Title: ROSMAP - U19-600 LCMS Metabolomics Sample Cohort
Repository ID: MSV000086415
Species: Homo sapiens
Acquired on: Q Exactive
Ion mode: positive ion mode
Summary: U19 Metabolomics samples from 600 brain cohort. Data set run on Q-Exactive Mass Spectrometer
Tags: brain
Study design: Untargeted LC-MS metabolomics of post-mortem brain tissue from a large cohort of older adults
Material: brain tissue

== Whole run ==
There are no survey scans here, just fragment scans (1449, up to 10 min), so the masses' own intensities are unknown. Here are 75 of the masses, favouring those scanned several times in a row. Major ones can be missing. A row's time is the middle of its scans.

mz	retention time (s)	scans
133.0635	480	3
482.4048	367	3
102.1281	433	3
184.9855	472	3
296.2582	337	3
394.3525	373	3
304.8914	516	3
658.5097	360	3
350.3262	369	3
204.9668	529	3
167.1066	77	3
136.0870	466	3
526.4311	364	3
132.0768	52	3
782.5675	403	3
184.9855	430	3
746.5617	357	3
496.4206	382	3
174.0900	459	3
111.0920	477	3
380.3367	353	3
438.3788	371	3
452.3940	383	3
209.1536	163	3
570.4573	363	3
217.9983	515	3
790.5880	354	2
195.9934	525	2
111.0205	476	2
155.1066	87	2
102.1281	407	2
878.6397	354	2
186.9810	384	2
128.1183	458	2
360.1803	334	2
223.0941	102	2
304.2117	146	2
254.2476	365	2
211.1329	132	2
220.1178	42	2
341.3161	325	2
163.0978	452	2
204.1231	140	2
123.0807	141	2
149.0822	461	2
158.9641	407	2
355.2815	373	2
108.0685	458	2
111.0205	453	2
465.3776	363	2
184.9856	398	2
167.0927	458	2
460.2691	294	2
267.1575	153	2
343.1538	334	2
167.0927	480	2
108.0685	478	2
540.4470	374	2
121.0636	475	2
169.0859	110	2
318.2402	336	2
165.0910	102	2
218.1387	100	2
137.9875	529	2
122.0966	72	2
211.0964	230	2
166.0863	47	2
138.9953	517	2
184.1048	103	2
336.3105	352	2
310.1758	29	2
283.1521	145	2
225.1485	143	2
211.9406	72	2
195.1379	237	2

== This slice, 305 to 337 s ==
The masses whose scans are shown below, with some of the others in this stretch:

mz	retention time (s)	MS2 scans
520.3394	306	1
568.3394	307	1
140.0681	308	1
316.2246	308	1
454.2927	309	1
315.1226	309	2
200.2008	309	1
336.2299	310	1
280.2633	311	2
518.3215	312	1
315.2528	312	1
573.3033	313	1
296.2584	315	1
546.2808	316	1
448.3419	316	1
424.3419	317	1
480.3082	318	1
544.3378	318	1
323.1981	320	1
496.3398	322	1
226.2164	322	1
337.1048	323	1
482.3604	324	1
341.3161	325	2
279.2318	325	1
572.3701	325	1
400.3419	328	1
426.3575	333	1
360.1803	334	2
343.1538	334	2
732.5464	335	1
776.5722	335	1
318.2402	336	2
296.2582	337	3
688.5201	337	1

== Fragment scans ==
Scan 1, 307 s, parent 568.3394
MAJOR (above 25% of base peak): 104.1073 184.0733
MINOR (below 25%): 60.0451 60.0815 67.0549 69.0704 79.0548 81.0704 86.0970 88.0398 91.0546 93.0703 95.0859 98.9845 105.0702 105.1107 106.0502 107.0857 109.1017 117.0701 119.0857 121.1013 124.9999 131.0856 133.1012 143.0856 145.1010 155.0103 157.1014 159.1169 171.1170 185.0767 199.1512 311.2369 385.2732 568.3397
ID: Lipid: LPC 22:6 (C30H50NO7P, [M+H]+).
Fragment ions:
- 60.0451 = C2H6NO+
- 60.0815 = C3H10N+
- 67.0549 = C5H7+
- 79.0548 = C6H7+
- 81.0704 = C6H9+
- 86.0970 = C5H12N+
- 88.0398 = C3H6NO2+
- 91.0546 = C7H7+
- 93.0703 = C7H9+
- 98.9845 = H4O4P+
- 104.1073 = C5H14NO+
- 105.0702 = C8H9+
- 106.0502 = C3H8NO3+
- 117.0701 = C9H9+
- 119.0857 = C9H11+
- 124.9999 = C2H6O4P+
- 145.1010 = C11H13+
- 155.0103 = C3H8O5P+
- 184.0733 = C5H15NO4P+
- 385.2732 = C18H42O6P+
- 568.3397 = C30H51NO7P+ (precursor)

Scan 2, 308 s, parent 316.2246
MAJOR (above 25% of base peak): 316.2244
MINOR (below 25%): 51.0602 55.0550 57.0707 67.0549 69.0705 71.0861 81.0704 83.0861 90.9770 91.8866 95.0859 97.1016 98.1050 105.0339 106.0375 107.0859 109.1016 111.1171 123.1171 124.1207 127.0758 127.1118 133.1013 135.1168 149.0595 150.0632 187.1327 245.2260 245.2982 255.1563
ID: Composition C18H31NNaO2+; not identified further. Another ion of the same compound would help confirm this. Confidence 0.98.
Fragment ions:
- 55.0550 = C4H7+
- 57.0707 = C4H9+
- 67.0549 = C5H7+
- 69.0705 = C5H9+
- 71.0861 = C5H11+
- 81.0704 = C6H9+
- 83.0861 = C6H11+
- 95.0859 = C7H11+
- 97.1016 = C7H13+
- 105.0339 = C7H5O+
- 107.0859 = C8H11+
- 109.1016 = C8H13+
- 111.1171 = C8H15+
- 123.1171 = C9H15+
- 127.0758 = C7H11O2+
- 127.1118 = C8H15O+
- 133.1013 = C10H13+
- 135.1168 = C10H15+
- 149.0595 = C9H9O2+
- 245.2260 = C18H29+ (H2NNaO2 lost)
- 316.2244 = C18H31NNaO2+ (precursor)

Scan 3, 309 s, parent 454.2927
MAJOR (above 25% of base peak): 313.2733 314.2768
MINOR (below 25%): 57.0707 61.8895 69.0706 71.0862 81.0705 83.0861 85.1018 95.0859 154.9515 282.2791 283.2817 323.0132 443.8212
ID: Lipid: LPE 16:0 (C21H44NO7P, [M+H]+).
Fragment ions:
- 57.0707 = C4H9+
- 69.0706 = C5H9+
- 71.0862 = C5H11+
- 81.0705 = C6H9+
- 83.0861 = C6H11+
- 85.1018 = C6H13+
- 95.0859 = C7H11+
- 282.2791 = C18H36NO+

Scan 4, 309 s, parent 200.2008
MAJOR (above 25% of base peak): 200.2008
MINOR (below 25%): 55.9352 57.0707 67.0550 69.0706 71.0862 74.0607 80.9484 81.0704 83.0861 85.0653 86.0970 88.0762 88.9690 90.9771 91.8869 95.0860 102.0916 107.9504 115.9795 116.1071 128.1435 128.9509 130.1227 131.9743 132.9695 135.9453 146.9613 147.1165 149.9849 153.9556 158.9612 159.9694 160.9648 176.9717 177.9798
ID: Likely formula C12H25NO ([M+H]+, ion C12H26NO+). Confidence 0.92.
Fragment ions:
- 57.0707 = C4H9+
- 67.0550 = C5H7+
- 69.0706 = C5H9+
- 71.0862 = C5H11+
- 74.0607 = C3H8NO+
- 81.0704 = C6H9+
- 83.0861 = C6H11+
- 85.0653 = C5H9O+
- 86.0970 = C5H12N+
- 88.0762 = C4H10NO+
- 95.0860 = C7H11+
- 102.0916 = C5H12NO+ (C7H14 lost)
- 116.1071 = C6H14NO+ (C6H12 lost)
- 128.1435 = C8H18N+ (C4H8O lost)
- 130.1227 = C7H16NO+ (C5H10 lost)
- 200.2008 = C12H26NO+ (precursor)

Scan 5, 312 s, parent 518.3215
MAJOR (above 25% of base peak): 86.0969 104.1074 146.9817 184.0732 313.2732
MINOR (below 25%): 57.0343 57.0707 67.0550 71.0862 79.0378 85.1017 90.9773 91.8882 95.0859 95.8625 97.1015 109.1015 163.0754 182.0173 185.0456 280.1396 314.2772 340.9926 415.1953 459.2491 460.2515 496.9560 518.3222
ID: Level 3: C24H50NO7P | [M+Na]+ | LPC 16:0 or isomer. (lysophosphatidylcholine).
Fragment ions:
- 57.0343 = C3H5O+
- 57.0707 = C4H9+
- 67.0550 = C5H7+
- 71.0862 = C5H11+
- 85.1017 = C6H13+
- 86.0969 = C5H12N+
- 95.0859 = C7H11+
- 97.1015 = C7H13+
- 104.1074 = C5H14NO+
- 109.1015 = C8H13+
- 146.9817 = C2H5NaO4P+
- 459.2491 = C21H41NaO7P+ (C3H9N lost)
- 518.3222 = C24H50NNaO7P+ (precursor)

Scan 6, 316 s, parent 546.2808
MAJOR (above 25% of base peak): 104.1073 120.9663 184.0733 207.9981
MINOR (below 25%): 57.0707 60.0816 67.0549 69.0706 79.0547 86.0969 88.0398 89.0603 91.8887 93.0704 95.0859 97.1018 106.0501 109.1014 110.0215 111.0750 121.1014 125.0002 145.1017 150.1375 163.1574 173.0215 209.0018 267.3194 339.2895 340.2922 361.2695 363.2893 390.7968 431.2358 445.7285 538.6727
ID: Ion formula probably C24H46NNaO9P+. Another ion of the same compound would help confirm this. Confidence 0.77.
Fragment ions:
- 60.0816 = C3H10N+
- 67.0549 = C5H7+
- 69.0706 = C5H9+
- 79.0547 = C6H7+
- 86.0969 = C5H12N+
- 88.0398 = C3H6NO2+
- 89.0603 = C4H9O2+
- 93.0704 = C7H9+
- 95.0859 = C7H11+
- 97.1018 = C7H13+
- 104.1073 = C5H14NO+
- 106.0501 = C3H8NO3+
- 109.1014 = C8H13+
- 110.0215 = C3H5NNaO2+
- 121.1014 = C9H13+
- 145.1017 = C11H13+
- 207.9981 = C3H8NNaO6P+
- 339.2895 = C21H39O3+
- 363.2893 = C23H39O3+

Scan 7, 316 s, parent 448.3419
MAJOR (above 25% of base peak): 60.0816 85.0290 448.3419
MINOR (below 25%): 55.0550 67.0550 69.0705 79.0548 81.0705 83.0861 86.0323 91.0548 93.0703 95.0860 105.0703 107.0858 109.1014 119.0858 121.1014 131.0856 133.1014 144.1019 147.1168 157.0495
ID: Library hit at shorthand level: CAR 20:4 | C27H45NO4 | [M+H]+. Compound class: acylcarnitine.
Fragment ions:
- 55.0550 = C4H7+
- 60.0816 = C3H10N+
- 67.0550 = C5H7+
- 69.0705 = C5H9+
- 79.0548 = C6H7+
- 81.0705 = C6H9+
- 83.0861 = C6H11+
- 85.0290 = C4H5O2+
- 91.0548 = C7H7+
- 93.0703 = C7H9+
- 95.0860 = C7H11+
- 105.0703 = C8H9+
- 107.0858 = C8H11+
- 109.1014 = C8H13+
- 119.0858 = C9H11+
- 121.1014 = C9H13+
- 131.0856 = C10H11+
- 133.1014 = C10H13+
- 144.1019 = C7H14NO2+
- 147.1168 = C11H15+
- 157.0495 = C7H9O4+
- 448.3419 = C27H46NO4+ (precursor)

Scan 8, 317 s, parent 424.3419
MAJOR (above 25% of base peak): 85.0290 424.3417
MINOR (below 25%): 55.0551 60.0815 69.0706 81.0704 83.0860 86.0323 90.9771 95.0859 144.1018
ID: Composition C25H46NO4+; not identified further. Confidence 1.00. Class: Fatty Acyls.
Fragment ions:
- 60.0815 = C3H10N+
- 69.0706 = C5H9+
- 85.0290 = C4H5O2+
- 144.1018 = C7H14NO2+
- 424.3417 = C25H46NO4+ (precursor)

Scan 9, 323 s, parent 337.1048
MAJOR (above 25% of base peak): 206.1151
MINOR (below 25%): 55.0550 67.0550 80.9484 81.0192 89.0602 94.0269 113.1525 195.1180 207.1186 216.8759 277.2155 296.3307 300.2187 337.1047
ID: Ion formula probably C18H18NaO5+. This scan alone may not settle the call. Some main peaks are unassigned, so the spectrum may be mixed.

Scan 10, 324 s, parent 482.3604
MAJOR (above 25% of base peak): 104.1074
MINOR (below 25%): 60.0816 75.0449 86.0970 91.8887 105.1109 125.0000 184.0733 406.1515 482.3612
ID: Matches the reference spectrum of LPC O-16:0: C24H52NO6P, ion [M+H]+. Class: ether lysophosphatidylcholine.
Fragment ions:
- 60.0816 = C3H10N+
- 75.0449 = C3H7O2+
- 86.0970 = C5H12N+
- 104.1074 = C5H14NO+
- 125.0000 = C2H6O4P+
- 184.0733 = C5H15NO4P+
- 482.3612 = C24H53NO6P+ (precursor)

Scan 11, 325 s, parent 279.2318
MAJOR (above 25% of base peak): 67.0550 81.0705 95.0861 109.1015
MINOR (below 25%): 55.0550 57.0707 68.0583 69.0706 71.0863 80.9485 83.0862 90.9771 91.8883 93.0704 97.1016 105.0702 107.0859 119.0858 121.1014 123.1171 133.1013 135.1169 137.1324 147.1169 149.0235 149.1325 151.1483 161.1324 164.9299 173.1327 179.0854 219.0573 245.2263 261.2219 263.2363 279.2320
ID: Composition C18H31O2+; not identified further. Confidence 1.00. Class: Fatty Acyls.
Fragment ions:
- 55.0550 = C4H7+
- 57.0707 = C4H9+
- 67.0550 = C5H7+
- 69.0706 = C5H9+
- 71.0863 = C5H11+
- 81.0705 = C6H9+
- 83.0862 = C6H11+
- 93.0704 = C7H9+
- 95.0861 = C7H11+
- 97.1016 = C7H13+
- 105.0702 = C8H9+
- 107.0859 = C8H11+
- 109.1015 = C8H13+
- 119.0858 = C9H11+
- 121.1014 = C9H13+
- 123.1171 = C9H15+
- 133.1013 = C10H13+
- 135.1169 = C10H15+
- 137.1324 = C10H17+
- 147.1169 = C11H15+
- 149.1325 = C11H17+
- 151.1483 = C11H19+
- 161.1324 = C12H17+
- 261.2219 = C18H29O+ (H2O lost)
- 279.2320 = C18H31O2+ (precursor)

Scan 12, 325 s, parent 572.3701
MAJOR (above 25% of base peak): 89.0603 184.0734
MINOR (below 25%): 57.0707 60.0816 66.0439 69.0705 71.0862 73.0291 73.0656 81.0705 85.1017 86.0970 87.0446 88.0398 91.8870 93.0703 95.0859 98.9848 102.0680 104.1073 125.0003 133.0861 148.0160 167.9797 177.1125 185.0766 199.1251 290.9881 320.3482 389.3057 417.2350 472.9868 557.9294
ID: Level 3: LPC 22:4 | C30H54NO7P | [M+H]+. Double-bond position and branching are not determined.
Fragment ions:
- 57.0707 = C4H9+
- 71.0862 = C5H11+
- 73.0291 = C3H5O2+
- 85.1017 = C6H13+
- 86.0970 = C5H12N+
- 87.0446 = C4H7O2+
- 88.0398 = C3H6NO2+
- 95.0859 = C7H11+
- 104.1073 = C5H14NO+
- 125.0003 = C2H6O4P+
- 184.0734 = C5H15NO4P+
- 389.3057 = C25H41O3+

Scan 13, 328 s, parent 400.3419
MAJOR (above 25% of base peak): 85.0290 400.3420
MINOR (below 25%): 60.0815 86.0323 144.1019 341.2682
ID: Composition C23H46NO4+; not identified further. Confidence 1.00. Class: Fatty Acyls.
Fragment ions:
- 60.0815 = C3H10N+
- 85.0290 = C4H5O2+
- 400.3420 = C23H46NO4+ (precursor)

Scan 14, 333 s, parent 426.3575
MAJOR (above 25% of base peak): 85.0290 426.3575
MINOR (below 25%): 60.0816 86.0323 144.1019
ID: Composition C25H48NO4+; not identified further. Confidence 1.00. Class: Fatty Acyls.
Fragment ions:
- 60.0816 = C3H10N+
- 85.0290 = C4H5O2+
- 426.3575 = C25H48NO4+ (precursor)

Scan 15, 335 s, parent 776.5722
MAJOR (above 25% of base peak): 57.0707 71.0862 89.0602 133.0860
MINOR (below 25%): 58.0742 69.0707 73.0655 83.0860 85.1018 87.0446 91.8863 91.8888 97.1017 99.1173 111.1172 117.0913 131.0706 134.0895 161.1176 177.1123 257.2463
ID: Likely formula C38H78O14 ([M+NH4]+, ion C38H82NO14+). Confidence 0.93. Class: Organooxygen compounds.
Fragment ions:
- 57.0707 = C4H9+
- 71.0862 = C5H11+
- 73.0655 = C4H9O+
- 85.1018 = C6H13+
- 87.0446 = C4H7O2+
- 89.0602 = C4H9O2+
- 117.0913 = C6H13O2+
- 131.0706 = C6H11O3+
- 133.0860 = C6H13O3+
- 177.1123 = C8H17O4+
Structure candidates for C38H78O14 [M+NH4]+, most likely first:
- CCCCCCCCCCCCOCCOCCOCCOCCOCCOCCOCCOCCOCCOCCOCCOCCOCCO, p=47%
- not listed, p=53%

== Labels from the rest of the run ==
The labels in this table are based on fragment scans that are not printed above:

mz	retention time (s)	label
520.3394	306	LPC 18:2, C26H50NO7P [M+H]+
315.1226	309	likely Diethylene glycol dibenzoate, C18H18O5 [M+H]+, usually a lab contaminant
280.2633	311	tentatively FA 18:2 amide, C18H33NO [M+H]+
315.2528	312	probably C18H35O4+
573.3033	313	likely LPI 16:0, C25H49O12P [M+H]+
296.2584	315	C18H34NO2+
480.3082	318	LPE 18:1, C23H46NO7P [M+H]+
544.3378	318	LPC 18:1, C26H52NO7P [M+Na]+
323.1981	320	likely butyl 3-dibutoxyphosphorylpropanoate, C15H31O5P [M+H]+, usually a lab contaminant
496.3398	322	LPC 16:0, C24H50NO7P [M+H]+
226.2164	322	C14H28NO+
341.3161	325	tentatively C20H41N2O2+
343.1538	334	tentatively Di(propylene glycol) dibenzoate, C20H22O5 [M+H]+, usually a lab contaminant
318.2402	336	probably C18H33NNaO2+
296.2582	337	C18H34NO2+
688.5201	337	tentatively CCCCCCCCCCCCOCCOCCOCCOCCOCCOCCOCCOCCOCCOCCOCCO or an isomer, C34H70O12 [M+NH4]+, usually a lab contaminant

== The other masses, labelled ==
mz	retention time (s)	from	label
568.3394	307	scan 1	LPC 22:6, C30H50NO7P [M+H]+
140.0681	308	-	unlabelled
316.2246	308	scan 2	probably C18H31NNaO2+
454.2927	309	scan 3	LPE 16:0, C21H44NO7P [M+H]+
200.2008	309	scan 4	probably C12H25NO [M+H]+
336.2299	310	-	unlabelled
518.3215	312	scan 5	tentatively LPC 16:0 or an isomer, C24H50NO7P [M+Na]+
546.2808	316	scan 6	tentatively C24H46NNaO9P+
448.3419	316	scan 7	putatively CAR 20:4, C27H45NO4 [M+H]+
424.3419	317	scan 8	C25H46NO4+
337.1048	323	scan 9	tentatively C18H18NaO5+ (the spectrum may be mixed)
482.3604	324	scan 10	putatively LPC O-16:0, C24H52NO6P [M+H]+
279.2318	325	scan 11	C18H31O2+
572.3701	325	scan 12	LPC 22:4, C30H54NO7P [M+H]+
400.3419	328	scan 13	C23H46NO4+
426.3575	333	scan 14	C25H48NO4+
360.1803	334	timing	probably [M+NH4]+ of the molecule that gives 343.1538 (tentatively Di(propylene glycol) dibenzoate), usually a lab contaminant
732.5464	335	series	likely a PEG-type polymer or detergent, one of a series 44.026 Da apart in neutral mass
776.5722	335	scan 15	probably C38H78O14 [M+NH4]+, in a PEG-type series, so probably a contaminant

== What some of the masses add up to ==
- At 334 s, 2 masses probably come from one molecule, tentatively Di(propylene glycol) dibenzoate (C20H22O5), usually a lab contaminant: 343.1538 [M+H]+ and 360.1803 [M+NH4]+.